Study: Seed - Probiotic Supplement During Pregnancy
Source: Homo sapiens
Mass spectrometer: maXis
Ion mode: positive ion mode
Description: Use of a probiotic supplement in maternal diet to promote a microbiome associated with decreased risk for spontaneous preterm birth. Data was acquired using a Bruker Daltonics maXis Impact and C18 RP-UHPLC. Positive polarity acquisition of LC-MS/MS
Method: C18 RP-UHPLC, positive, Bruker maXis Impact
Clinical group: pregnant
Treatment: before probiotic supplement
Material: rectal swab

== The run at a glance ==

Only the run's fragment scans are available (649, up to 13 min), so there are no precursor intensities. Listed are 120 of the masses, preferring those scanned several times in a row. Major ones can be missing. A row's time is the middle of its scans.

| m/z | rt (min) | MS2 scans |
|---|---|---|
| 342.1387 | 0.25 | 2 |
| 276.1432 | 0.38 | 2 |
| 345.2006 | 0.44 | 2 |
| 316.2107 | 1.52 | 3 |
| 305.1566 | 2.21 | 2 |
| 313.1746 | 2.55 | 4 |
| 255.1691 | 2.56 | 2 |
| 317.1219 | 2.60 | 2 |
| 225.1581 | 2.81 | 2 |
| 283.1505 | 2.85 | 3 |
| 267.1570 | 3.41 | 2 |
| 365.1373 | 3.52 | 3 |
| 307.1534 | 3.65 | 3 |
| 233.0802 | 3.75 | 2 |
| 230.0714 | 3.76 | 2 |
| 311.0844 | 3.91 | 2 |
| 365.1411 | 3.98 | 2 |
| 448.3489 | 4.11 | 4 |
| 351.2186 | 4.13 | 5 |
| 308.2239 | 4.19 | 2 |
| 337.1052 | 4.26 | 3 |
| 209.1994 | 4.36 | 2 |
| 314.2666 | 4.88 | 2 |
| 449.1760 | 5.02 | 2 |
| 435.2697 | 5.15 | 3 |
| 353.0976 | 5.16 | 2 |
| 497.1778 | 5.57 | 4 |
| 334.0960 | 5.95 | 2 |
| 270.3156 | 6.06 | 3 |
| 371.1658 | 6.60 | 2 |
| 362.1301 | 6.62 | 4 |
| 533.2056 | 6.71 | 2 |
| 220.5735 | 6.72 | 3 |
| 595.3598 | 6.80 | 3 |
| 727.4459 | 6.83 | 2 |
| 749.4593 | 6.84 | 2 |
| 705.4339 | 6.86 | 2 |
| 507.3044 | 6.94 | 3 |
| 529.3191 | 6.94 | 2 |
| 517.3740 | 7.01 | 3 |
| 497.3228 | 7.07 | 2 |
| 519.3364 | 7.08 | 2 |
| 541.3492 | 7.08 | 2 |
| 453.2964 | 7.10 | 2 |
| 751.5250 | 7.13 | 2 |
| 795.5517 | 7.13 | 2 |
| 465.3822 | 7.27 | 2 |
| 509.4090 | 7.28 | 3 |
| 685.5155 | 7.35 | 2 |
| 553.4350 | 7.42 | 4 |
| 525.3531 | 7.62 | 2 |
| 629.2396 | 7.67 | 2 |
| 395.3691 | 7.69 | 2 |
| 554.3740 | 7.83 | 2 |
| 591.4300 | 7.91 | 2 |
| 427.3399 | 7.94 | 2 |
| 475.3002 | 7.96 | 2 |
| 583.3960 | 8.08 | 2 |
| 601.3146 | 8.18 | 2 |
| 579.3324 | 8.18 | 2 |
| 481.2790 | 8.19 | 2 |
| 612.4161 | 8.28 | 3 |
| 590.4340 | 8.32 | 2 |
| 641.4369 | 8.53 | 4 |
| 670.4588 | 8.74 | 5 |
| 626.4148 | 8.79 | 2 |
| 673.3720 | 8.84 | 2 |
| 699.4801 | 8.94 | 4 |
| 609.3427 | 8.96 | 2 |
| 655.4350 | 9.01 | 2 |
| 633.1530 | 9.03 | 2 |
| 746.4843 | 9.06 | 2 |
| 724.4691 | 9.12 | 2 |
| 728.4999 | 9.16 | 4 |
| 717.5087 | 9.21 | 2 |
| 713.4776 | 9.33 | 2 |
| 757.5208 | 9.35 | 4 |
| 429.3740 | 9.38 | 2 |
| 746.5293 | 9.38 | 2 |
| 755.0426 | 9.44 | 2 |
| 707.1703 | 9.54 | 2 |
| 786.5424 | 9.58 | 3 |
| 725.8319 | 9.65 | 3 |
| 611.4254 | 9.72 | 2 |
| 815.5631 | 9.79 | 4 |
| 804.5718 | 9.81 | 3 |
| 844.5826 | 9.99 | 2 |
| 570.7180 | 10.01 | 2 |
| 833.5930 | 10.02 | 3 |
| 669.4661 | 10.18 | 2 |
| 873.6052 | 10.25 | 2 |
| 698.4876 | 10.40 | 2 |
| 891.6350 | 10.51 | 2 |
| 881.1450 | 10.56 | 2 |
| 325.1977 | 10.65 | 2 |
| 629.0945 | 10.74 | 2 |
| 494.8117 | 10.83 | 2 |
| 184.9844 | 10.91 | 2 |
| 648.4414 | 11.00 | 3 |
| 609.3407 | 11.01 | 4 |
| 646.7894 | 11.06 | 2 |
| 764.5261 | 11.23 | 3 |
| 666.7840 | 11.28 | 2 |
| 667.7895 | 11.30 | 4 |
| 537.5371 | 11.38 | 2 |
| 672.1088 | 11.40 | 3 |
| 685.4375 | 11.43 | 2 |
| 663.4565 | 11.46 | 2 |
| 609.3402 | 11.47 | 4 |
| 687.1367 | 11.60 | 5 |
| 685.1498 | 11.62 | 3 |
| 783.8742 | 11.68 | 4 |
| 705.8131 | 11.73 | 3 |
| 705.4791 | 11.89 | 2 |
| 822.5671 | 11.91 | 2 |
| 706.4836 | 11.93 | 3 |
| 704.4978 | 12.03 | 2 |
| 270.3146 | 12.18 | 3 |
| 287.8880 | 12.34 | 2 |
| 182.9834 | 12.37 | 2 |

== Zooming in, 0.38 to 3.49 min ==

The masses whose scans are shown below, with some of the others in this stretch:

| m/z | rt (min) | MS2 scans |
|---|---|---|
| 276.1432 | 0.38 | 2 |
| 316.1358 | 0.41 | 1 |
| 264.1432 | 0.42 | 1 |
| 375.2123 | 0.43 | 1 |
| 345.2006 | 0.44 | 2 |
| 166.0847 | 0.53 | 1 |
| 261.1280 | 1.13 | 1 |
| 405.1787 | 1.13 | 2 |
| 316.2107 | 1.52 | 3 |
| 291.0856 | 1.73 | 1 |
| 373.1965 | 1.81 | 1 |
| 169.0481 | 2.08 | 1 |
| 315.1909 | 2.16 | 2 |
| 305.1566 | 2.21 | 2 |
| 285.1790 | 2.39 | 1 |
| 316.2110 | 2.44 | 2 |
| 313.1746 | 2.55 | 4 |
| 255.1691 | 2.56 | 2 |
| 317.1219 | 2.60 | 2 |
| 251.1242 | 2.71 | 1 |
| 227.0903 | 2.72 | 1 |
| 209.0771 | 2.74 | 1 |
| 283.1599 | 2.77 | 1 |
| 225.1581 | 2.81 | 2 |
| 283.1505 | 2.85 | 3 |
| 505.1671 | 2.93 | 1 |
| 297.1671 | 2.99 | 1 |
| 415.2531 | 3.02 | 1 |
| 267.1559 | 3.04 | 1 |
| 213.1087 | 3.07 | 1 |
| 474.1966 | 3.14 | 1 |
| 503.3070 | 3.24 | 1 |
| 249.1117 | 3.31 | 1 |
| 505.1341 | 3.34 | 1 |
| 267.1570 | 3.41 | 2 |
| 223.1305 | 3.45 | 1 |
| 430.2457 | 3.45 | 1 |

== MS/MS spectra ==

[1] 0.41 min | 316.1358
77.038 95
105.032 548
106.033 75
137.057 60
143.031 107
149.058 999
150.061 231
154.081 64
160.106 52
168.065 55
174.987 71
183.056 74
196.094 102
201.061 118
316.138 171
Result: C12H23NNaO7+; most likely C12H23NO7 as [M+Na]+. No structure assigned. Another ion of the same compound would help confirm this. (p = 0.88).
Peak formulas, by exact mass: 77.038 C6H5+; 154.081 C6H13NNaO2+; 168.065 C8H10NO3+; 316.138 C12H23NNaO7+ precursor

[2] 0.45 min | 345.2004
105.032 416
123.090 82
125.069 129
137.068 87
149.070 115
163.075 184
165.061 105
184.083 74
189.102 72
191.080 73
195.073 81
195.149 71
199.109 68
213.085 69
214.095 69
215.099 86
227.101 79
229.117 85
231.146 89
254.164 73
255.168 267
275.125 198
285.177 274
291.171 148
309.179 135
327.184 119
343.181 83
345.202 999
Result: Neutral losses: H2O to 327.184, 2 H2O to 309.179, C2H4O2 to 285.177.

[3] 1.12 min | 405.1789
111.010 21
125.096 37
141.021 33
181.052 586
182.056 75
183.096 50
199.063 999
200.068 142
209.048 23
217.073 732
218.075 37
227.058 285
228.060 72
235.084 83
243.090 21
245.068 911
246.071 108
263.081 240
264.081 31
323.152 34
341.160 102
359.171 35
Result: Ranked ion formulas (unconfirmed): C19H25N4O6+, score 0.17. Neutral losses: CH2O2 + H2O to 341.160.

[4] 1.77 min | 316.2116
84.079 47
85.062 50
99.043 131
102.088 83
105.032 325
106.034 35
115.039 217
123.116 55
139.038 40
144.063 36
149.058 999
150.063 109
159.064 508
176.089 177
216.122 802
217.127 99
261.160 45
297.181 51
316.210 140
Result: [M+H]+ of C16H29NO5; a weak lead is COC(=O)CCC(=O)OCCN1C(C)(C)CC(O)CC1(C)C or something close to it. (p = 0.52).
Peak formulas, by exact mass: 84.079 C5H10N+; 99.043 C5H7O2+; 105.032 C7H5O+; 115.039 C5H7O3+; 123.116 C9H15+; 139.038 C7H7O3+; 149.058 C9H9O2+; 159.064 C7H11O4+; 176.089 C7H14NO4+; 216.122 C10H18NO4+; 316.210 C16H30NO5+ precursor
Candidates for C16H29NO5 [M+H]+, with the chance of each: 41% COC(=O)CCC(=O)OCCN1C(C)(C)CC(O)CC1(C)C; 7% C=C(CC(=O)OC)OOCCN1C(C)(C)CC(O)CC1(C)C; 5% COC(=O)CCC(=O)OCCN1C(C)(C)CCC(O)C1(C)C; 47% none of these

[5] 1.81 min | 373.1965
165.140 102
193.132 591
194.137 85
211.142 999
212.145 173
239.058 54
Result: Ion formula probably C17H29N2O7+. (p = 0.61).
Peak formulas, by exact mass: 193.132 C11H17N2O+; 211.142 C11H19N2O2+

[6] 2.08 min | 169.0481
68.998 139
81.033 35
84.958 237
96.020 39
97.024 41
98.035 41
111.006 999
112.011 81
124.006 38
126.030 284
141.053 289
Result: [M+H]+ of C8H8O4; best candidate, uncertain: 2,6-Dimethoxyquinone, COC1=CC(=O)C=C(OC)C1=O. (p = 0.60). Likely class: Organooxygen compounds.
Peak formulas, by exact mass: 68.998 C3HO2+; 111.006 C5H3O3+; 141.053 C7H9O3+
Candidates for C8H8O4 [M+H]+, with the chance of each: 60% 2,6-Dimethoxyquinone, COC1=CC(=O)C=C(OC)C1=O; 14% 2,5-Dimethoxy-1,4-benzoquinone, COC1=CC(=O)C(OC)=CC1=O; 5% 4,5-dimethoxycyclohexa-3,5-diene-1,2-dione, COC1=CC(=O)C(=O)C=C1OC; 4% 3,5-dimethoxycyclohexa-3,5-diene-1,2-dione, COC1=CC(=O)C(=O)C(OC)=C1; 17% none of these

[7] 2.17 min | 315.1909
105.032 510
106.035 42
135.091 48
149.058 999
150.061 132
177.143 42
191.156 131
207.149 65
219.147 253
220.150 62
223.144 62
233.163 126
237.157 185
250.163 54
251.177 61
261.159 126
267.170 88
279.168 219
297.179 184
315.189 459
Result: C15H27N2O5+; most likely C15H26N2O5 as [M+H]+. No structure assigned. A better scan would help confirm this. (p = 0.73).
Peak formulas, by exact mass: 105.032 C7H5O+; 135.091 C8H11N2+; 149.058 C9H9O2+; 207.149 C12H19N2O+; 219.147 C13H19N2O+; 223.144 C12H19N2O2+; 233.163 C14H21N2O+; 237.157 C13H21N2O2+; 250.163 C11H24NO5+; 261.159 C15H21N2O2+; 267.170 C14H23N2O3+; 279.168 C15H23N2O3+; 297.179 C15H25N2O4+; 315.189 C15H27N2O5+ precursor

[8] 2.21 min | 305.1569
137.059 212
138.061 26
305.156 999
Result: Likely Hexaethylene glycol, OCCOCCOCCOCCOCCOCCO (C12H26O7, [M+Na]+). Another ion of the same compound would help confirm this. (p = 0.74).
Peak formulas, by exact mass: 137.059 C8H9O2+; 305.156 C12H26NaO7+ precursor

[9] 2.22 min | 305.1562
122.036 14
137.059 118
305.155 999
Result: [M+Na]+ of C12H26O7; best candidate, uncertain: Hexaethylene glycol, OCCOCCOCCOCCOCCOCCO. Another ion of the same compound would help confirm this. (p = 0.66).
Peak formulas, by exact mass: 137.059 C8H9O2+; 305.155 C12H26NaO7+ precursor

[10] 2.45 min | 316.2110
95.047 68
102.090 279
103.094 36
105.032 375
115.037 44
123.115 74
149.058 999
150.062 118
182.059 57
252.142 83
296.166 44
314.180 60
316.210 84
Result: Tentatively the lipid CAR 9:1;O (C16H29NO5, [M+H]+). A better scan would help confirm this. (p = 0.62).
Peak formulas, by exact mass: 95.047 C6H7O+; 102.090 C5H12NO+; 105.032 C7H5O+; 115.037 C5H7O3+; 123.115 C9H15+; 149.058 C9H9O2+; 316.210 C16H30NO5+ precursor

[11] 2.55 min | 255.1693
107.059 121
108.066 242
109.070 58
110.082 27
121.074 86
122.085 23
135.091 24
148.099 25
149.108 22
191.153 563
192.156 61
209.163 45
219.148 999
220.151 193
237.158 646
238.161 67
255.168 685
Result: C13H23N2O3+; most likely C13H22N2O3 as [M+H]+. No structure assigned. (p = 0.70).
Peak formulas, by exact mass: 107.059 C6H7N2+; 121.074 C7H9N2+; 191.153 C12H19N2+; 209.163 C12H21N2O+; 219.148 C13H19N2O+; 237.158 C13H21N2O2+; 255.168 C13H23N2O3+ precursor
Candidates for C13H22N2O3 [M+H]+, with the chance of each: 11% O=C(O)CCCCCCCCC(O)c1cnc[nH]1 (in silico); 89% none of these

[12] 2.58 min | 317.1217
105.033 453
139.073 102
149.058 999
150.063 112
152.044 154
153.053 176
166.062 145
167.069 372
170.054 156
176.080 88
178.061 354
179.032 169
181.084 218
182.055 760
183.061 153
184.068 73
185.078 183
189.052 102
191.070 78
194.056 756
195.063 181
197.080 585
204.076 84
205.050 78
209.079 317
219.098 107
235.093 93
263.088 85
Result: C14H21O8+; most likely C14H20O8 as [M+H]+. No structure assigned. A better scan would help confirm this. (p = 0.73).
Peak formulas, by exact mass: 105.033 C7H5O+; 139.073 C8H11O2+; 149.058 C9H9O2+; 153.053 C8H9O3+; 167.069 C9H11O3+; 181.084 C10H13O3+; 185.078 C9H13O4+; 189.052 C11H9O3+; 191.070 C11H11O3+; 195.063 C10H11O4+; 197.080 C10H13O4+; 205.050 C11H9O4+; 209.079 C11H13O4+; 219.098 C13H15O3+; 235.093 C13H15O4+; 263.088 C14H15O5+

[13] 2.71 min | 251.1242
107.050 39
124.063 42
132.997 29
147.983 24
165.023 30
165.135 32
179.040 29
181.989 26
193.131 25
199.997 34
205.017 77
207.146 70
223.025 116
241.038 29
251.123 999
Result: Ion formula probably C12H20NaO4+. Another ion of the same compound would help confirm this.

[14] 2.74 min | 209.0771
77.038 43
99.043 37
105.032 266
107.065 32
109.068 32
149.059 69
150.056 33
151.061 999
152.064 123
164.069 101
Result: No confident match or formula.

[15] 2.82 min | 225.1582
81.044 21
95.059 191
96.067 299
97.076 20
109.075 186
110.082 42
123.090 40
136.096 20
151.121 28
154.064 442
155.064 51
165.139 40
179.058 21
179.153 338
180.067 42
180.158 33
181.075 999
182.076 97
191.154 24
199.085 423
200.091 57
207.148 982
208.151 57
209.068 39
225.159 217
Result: C12H21N2O2+; most likely C12H20N2O2 as [M+H]+. No structure assigned. (p = 0.93). Likely class: Fatty Acyls. A better scan would help confirm this.
Peak formulas, by exact mass: 95.059 C5H7N2+; 109.075 C6H9N2+; 165.139 C10H17N2+; 179.153 C11H19N2+; 207.148 C12H19N2O+; 225.159 C12H21N2O2+ precursor
Candidates for C12H20N2O2 [M+H]+, with the chance of each: 45% 8-(1-methylimidazol-2-yl)octanoic acid, Cn1ccnc1CCCCCCCC(=O)O; 55% none of these

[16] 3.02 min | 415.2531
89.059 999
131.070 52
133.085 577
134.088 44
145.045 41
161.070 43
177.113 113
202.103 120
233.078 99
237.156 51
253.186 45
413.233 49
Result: Likely Nonaethylene glycol, OCCOCCOCCOCCOCCOCCOCCOCCOCCO (C18H38O10, [M+H]+). (p = 0.89).
Peak formulas, by exact mass: 89.059 C4H9O2+ from *CCOCCO; 131.070 C6H11O3+; 133.085 C6H13O3+ from *CCOCCOCCO; 177.113 C8H17O4+ from *CCOCCOCCOCCO
Candidates for C18H38O10 [M+H]+, with the chance of each: 89% Nonaethylene glycol, OCCOCCOCCOCCOCCOCCOCCOCCOCCO; 11% none of these

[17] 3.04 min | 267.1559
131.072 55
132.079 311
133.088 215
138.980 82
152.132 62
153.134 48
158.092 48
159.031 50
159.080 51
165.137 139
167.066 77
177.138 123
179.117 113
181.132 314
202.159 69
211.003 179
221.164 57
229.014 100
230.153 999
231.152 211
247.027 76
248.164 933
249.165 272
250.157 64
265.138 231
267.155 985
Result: Ion formula probably C13H24NaO4+. A better scan would help confirm this. Much of the strong signal is not assigned to this ion.

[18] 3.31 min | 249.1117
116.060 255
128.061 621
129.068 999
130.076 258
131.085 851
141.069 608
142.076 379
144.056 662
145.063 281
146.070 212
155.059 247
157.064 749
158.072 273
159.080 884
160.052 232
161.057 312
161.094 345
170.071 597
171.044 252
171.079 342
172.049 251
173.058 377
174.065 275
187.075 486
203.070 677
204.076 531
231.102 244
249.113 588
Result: The ion is C14H17O4+. A better scan would help confirm this. (p = 0.98).
Peak formulas, by exact mass: 129.068 C10H9+; 131.085 C10H11+; 141.069 C11H9+; 145.063 C10H9O+; 157.064 C11H9O+; 159.080 C11H11O+; 161.057 C10H9O2+; 161.094 C11H13O+; 171.044 C11H7O2+; 171.079 C12H11O+; 173.058 C11H9O2+; 187.075 C12H11O2+; 203.070 C12H11O3+; 231.102 C14H15O3+; 249.113 C14H17O4+ precursor

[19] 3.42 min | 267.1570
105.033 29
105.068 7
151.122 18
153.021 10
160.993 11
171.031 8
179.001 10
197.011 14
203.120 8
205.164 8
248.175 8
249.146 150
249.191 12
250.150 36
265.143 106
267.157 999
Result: [M+Na]+ of C13H24O4; a weak lead is Brassylic acid, O=C(O)CCCCCCCCCCCC(=O)O or something close to it. (p = 0.52).
Peak formulas, by exact mass: 105.033 C7H5O+; 249.146 C13H22NaO3+; 267.157 C13H24NaO4+ precursor
Candidates for C13H24O4 [M+Na]+, with the chance of each: 37% Brassylic acid, O=C(O)CCCCCCCCCCCC(=O)O; 63% none of these

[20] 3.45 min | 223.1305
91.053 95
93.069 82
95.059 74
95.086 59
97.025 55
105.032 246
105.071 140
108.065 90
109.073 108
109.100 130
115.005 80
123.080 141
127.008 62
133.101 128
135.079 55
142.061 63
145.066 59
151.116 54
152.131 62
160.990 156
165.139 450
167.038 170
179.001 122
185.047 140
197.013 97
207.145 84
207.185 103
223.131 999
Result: Fragments with one fitting formula: 165.139 C10H17N2+, 95.086 C7H11+.

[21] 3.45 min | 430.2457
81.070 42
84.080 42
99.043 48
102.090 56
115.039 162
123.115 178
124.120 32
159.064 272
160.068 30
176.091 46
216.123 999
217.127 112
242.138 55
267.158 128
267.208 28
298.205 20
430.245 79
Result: Likely COC(=O)CCC(=O)OCCN1C(C)(C)CC(OC(=O)CCC(=O)OC)CC1(C)C (C21H35NO8, [M+H]+). (p = 0.78). Likely class: Carboxylic acids and derivatives.
Peak formulas, by exact mass: 81.070 C6H9+; 84.080 C5H10N+ tetrahydropyridinium (piperidine type); 99.043 C5H7O2+; 102.090 C5H12NO+; 115.039 C5H7O3+ from *C(=O)CCC(=O)OC; 123.115 C9H15+; 159.064 C7H11O4+ from *CCOC(=O)CCC(=O)OC; 176.091 C7H14NO4+; 216.123 C10H18NO4+; 242.138 C12H20NO4+; 267.158 C15H23O4+
Candidates for C21H35NO8 [M+H]+, with the chance of each: 78% COC(=O)CCC(=O)OCCN1C(C)(C)CC(OC(=O)CCC(=O)OC)CC1(C)C; 22% none of these

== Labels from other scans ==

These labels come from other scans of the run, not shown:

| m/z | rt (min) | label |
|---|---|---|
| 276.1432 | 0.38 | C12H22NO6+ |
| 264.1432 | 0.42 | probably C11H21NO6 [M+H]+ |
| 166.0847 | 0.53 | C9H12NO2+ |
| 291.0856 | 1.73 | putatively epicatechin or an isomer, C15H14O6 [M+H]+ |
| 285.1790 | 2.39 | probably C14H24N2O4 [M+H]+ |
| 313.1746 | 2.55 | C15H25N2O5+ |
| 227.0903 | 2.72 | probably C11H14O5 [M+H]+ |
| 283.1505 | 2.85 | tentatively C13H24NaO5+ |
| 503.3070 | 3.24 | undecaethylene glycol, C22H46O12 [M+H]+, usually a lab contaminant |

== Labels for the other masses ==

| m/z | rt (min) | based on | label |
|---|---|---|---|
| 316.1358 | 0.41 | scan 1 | probably C12H23NO7 [M+Na]+ |
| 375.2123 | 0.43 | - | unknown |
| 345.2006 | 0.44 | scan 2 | unknown |
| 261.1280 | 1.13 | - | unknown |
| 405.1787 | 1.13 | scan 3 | unknown |
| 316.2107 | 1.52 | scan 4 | tentatively COC(=O)CCC(=O)OCCN1C(C)(C)CC(O)CC1(C)C or an isomer, C16H29NO5 [M+H]+, usually a lab contaminant |
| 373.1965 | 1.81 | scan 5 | tentatively C17H29N2O7+ |
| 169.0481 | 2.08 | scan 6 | tentatively 2,6-Dimethoxyquinone, C8H8O4 [M+H]+ |
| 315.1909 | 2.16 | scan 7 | probably C15H26N2O5 [M+H]+ |
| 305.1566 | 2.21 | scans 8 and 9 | likely Hexaethylene glycol, C12H26O7 [M+Na]+, usually a lab contaminant |
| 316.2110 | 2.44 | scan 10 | tentatively CAR 9:1;O, C16H29NO5 [M+H]+ |
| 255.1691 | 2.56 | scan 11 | probably C13H22N2O3 [M+H]+ |
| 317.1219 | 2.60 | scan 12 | probably C14H20O8 [M+H]+ |
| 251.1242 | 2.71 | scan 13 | tentatively C12H20NaO4+ |
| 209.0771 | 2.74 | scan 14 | unknown |
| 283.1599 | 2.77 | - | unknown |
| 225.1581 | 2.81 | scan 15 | probably C12H20N2O2 [M+H]+ |
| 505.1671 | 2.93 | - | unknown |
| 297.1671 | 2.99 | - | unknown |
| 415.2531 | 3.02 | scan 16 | likely Nonaethylene glycol, C18H38O10 [M+H]+, usually a lab contaminant |
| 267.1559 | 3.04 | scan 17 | tentatively C13H24NaO4+ (the spectrum may be mixed) |
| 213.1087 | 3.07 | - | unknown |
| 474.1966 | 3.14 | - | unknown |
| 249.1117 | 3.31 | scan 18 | probably C14H17O4+ |
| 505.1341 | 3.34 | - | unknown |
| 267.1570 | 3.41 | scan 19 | tentatively Brassylic acid or an isomer, C13H24O4 [M+Na]+, usually a lab contaminant |
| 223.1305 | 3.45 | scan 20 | unknown |
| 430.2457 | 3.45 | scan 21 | likely COC(=O)CCC(=O)OCCN1C(C)(C)CC(OC(=O)CCC(=O)OC)CC1(C)C, C21H35NO8 [M+H]+, usually a lab contaminant |